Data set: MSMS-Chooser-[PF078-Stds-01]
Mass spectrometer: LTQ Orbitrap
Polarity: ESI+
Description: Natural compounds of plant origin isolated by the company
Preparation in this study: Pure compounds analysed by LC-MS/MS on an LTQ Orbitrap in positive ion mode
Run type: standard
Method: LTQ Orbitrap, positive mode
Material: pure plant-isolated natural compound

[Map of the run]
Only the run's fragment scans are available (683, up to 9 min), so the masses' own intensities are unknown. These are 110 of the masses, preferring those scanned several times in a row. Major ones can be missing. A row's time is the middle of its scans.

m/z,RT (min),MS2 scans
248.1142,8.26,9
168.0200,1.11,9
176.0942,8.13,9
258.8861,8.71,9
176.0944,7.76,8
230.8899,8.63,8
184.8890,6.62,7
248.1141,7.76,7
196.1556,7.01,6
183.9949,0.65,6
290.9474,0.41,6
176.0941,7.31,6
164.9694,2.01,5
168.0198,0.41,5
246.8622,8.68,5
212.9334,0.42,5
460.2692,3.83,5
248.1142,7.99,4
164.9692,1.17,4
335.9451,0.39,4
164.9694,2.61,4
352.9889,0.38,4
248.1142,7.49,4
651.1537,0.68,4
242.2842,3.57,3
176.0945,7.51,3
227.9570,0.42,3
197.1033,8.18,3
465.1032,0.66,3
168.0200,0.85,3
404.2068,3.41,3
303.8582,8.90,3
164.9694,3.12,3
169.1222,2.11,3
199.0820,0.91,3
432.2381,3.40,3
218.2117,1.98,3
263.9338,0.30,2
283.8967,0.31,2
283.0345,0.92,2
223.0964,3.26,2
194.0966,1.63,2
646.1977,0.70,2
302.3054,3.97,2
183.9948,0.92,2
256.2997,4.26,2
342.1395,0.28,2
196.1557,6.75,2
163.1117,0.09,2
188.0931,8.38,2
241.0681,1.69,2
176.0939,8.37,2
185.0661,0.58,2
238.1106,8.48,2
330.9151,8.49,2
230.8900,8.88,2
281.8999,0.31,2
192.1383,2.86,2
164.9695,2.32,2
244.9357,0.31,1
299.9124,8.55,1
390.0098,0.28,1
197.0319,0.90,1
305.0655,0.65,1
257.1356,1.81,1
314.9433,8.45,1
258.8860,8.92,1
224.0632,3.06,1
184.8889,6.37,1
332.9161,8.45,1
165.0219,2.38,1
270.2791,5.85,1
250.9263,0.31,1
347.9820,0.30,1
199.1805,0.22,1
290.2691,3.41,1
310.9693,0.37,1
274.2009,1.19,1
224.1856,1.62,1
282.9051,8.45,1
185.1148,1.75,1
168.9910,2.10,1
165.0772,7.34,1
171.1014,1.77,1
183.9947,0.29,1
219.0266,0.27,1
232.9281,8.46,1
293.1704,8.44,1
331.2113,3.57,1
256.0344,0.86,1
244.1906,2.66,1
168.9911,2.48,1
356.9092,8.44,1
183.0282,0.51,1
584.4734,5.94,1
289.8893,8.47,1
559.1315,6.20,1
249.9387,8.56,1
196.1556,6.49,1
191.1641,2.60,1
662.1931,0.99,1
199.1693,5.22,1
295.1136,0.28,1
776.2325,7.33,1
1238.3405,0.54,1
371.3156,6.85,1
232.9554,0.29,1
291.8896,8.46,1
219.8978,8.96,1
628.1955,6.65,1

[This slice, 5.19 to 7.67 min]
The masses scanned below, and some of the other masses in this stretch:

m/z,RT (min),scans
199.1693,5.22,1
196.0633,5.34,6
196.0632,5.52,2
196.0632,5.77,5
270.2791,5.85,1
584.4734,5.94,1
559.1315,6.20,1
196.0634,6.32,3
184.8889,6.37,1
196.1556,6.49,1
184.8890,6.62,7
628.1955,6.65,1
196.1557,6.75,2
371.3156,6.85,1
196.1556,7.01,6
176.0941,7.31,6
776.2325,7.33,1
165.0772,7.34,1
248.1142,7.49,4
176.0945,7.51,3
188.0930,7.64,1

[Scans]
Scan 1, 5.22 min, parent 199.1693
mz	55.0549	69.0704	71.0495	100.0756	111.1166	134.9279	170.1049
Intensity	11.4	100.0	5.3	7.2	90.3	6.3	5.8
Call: Composition C12H23O2+; not identified further.
Peaks: m/z 55.0549 C4H7+; m/z 69.0704 C5H9+; m/z 71.0495 C4H7O+; m/z 111.1166 C8H15+
Possible structures for C12H24O3 [M+H-H2O]+ (probability): CC(C)C(=O)OCC(C)(C)C(O)C(C)C, p=0.16; not listed, p=0.84

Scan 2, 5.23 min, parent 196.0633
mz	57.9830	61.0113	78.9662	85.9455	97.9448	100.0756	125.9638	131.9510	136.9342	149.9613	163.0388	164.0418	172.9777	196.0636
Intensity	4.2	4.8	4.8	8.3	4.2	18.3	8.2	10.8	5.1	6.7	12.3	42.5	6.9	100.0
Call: Tentative composition C6H14NO4S+.

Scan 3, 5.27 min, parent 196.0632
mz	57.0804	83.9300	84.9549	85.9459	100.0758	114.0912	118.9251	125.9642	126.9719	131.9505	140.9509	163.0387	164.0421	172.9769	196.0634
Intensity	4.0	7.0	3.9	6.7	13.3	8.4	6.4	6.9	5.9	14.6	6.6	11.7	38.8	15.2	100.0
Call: Tentative composition C6H14NO4S+.

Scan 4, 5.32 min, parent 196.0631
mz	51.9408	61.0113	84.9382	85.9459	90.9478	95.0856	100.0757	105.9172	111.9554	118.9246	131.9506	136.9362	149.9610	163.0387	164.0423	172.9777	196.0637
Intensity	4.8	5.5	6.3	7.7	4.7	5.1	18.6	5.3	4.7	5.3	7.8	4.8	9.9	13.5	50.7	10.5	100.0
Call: Tentative composition C6H14NO4S+.

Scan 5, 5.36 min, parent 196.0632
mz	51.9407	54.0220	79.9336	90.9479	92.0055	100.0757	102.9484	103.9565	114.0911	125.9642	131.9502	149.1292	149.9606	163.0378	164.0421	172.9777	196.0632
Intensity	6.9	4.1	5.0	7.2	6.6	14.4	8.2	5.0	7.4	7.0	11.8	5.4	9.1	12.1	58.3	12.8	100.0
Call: Tentative composition C6H14NO4S+.

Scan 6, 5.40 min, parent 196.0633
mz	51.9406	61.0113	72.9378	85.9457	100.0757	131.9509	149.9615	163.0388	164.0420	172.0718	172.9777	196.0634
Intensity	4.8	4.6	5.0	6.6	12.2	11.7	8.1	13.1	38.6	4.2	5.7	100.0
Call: Tentative composition C6H14NO4S+.

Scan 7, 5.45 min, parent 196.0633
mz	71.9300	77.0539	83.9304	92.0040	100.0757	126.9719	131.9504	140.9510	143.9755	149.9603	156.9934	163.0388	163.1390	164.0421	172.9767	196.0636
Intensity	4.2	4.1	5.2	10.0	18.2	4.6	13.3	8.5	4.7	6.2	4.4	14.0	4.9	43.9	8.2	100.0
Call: Tentative composition C6H14NO4S+.

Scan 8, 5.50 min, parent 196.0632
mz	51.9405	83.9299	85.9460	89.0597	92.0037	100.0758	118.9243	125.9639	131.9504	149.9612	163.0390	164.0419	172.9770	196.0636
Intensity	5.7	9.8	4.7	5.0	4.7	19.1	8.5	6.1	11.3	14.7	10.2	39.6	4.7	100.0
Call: Tentative composition C6H14NO4S+.

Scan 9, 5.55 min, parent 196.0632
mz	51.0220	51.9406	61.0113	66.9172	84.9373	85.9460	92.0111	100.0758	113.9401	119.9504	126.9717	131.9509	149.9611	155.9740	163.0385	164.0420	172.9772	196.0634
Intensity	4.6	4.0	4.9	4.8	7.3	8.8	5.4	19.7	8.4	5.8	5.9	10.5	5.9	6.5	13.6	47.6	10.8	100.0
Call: Tentative composition C6H14NO4S+.

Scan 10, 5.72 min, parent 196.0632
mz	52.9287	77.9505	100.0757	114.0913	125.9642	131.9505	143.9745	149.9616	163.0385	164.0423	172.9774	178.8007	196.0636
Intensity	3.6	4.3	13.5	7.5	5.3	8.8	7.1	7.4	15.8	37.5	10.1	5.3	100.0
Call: Tentative composition C6H14NO4S+.

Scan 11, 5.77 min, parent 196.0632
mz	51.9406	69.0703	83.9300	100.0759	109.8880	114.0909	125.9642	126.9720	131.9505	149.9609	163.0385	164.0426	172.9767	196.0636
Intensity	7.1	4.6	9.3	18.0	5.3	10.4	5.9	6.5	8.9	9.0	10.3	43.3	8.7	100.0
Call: Tentative composition C6H14NO4S+.

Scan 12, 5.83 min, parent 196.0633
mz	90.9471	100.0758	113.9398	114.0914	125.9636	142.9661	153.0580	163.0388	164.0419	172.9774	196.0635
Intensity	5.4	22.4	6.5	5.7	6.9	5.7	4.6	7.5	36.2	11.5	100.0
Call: Tentative composition C6H14NO4S+.

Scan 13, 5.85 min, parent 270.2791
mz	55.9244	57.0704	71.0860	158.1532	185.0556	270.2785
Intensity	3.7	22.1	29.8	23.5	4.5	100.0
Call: C17H36NO+; most likely C17H35NO as [M+H]+. No structure assigned.
Peaks: m/z 57.0704 C4H9+; m/z 71.0860 C5H11+; m/z 158.1532 C9H20NO+; m/z 270.2785 C17H36NO+ (precursor)
Possible structures for C17H35NO [M+H]+ (probability): N,N-bis(2-ethylhexyl)formamide, CCCCC(CC)CN(C=O)CC(CC)CCCC, p=0.28; N,N-dioctylformamide, CCCCCCCCN(C=O)CCCCCCCC, p=0.06; N-octylnonanamide, CCCCCCCCNC(=O)CCCCCCCC, p=0.04; not listed, p=0.62

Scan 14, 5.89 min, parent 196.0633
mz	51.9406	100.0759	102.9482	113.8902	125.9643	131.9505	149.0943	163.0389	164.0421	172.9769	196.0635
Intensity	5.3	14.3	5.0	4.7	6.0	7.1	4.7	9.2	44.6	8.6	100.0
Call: Tentative composition C6H14NO4S+.

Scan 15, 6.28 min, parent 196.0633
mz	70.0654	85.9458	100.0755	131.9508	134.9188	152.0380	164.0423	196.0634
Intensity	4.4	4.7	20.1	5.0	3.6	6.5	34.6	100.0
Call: Tentative composition C6H14NO4S+.

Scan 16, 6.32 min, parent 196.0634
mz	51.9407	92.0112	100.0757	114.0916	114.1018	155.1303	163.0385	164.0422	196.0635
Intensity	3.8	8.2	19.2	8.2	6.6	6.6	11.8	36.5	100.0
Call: Tentative composition C6H14NO4S+.

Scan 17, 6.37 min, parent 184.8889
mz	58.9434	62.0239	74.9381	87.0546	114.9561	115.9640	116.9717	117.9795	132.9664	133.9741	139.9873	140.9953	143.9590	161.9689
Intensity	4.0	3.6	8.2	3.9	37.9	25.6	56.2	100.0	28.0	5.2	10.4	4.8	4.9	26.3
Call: Reads as inorganic or metal-containing ion.

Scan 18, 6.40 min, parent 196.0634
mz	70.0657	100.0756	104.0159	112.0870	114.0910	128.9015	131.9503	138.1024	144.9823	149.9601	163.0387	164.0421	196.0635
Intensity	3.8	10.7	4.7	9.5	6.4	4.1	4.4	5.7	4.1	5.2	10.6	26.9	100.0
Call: Tentative composition C6H14NO4S+.

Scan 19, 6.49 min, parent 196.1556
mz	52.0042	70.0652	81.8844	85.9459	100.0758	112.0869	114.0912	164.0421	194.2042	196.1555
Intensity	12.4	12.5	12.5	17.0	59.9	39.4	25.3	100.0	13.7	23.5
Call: Composition C9H18N5+; not identified further. This scan alone may not settle the call.

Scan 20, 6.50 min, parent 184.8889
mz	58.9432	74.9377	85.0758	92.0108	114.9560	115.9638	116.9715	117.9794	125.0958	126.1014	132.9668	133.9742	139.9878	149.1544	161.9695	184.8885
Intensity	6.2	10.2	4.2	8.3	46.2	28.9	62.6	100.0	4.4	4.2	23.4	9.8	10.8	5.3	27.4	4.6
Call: Reads as inorganic or metal-containing ion.

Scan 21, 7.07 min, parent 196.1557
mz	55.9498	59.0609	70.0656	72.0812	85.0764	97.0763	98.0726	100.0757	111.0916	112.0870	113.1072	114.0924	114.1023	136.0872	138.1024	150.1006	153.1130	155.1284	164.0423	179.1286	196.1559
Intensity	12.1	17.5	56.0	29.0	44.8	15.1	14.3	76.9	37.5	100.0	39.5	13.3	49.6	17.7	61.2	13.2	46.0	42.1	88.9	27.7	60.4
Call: Composition C9H18N5+; not identified further.
Peaks: m/z 59.0609 C2H7N2+; m/z 70.0656 C4H8N+; m/z 72.0812 C4H10N+; m/z 85.0764 C4H9N2+; m/z 97.0763 C5H9N2+; m/z 111.0916 C6H11N2+; m/z 112.0870 C5H10N3+; m/z 113.1072 C6H13N2+; m/z 114.1023 C5H12N3+; m/z 136.0872 C7H10N3+; m/z 138.1024 C7H12N3+; m/z 153.1130 C7H13N4+; m/z 155.1284 C7H15N4+; m/z 179.1286 C9H15N4+; m/z 196.1559 C9H18N5+ (precursor)

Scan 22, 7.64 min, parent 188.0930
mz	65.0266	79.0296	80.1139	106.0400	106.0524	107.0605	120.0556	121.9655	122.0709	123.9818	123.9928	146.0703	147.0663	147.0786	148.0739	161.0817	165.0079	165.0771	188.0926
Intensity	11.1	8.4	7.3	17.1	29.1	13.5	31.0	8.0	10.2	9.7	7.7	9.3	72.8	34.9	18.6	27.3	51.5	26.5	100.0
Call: Composition C9H10N5+; not identified further.
Peaks: m/z 65.0266 C4H3N+•; m/z 79.0296 C4H3N2+; m/z 106.0400 C5H4N3+; m/z 106.0524 C6H6N2+•; m/z 107.0605 C6H7N2+; m/z 120.0556 C6H6N3+; m/z 122.0709 C6H8N3+; m/z 146.0703 C8H8N3+; m/z 147.0663 C7H7N4+; m/z 147.0786 C8H9N3+•; m/z 148.0739 C7H8N4+•; m/z 161.0817 C8H9N4+; m/z 188.0926 C9H10N5+ (precursor)

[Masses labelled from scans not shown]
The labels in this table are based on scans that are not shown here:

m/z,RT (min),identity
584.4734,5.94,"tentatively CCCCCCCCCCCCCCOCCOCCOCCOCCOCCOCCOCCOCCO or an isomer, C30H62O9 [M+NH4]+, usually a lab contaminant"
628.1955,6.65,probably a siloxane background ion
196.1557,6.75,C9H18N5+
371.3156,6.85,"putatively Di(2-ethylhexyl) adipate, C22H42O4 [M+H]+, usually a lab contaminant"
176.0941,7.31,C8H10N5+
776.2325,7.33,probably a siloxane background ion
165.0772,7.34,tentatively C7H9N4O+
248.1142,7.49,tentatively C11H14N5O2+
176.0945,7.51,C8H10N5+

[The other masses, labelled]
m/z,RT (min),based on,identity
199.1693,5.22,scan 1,C12H23O2+
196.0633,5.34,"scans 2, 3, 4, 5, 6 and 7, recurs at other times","tentatively C6H14NO4S+ (perhaps background, or a peak's tail)"
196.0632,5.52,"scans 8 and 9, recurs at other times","tentatively C6H14NO4S+ (perhaps background, or a peak's tail)"
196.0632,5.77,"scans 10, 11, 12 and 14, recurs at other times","tentatively C6H14NO4S+ (perhaps background, or a peak's tail)"
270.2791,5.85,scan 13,probably C17H35NO [M+H]+
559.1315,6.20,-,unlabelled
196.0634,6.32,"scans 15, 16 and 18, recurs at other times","tentatively C6H14NO4S+ (perhaps background, or a peak's tail)"
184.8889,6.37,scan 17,probably an inorganic or metal-containing ion
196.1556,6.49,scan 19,probably C9H18N5+
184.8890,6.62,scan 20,probably an inorganic or metal-containing ion
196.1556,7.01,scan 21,C9H18N5+
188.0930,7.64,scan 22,C9H10N5+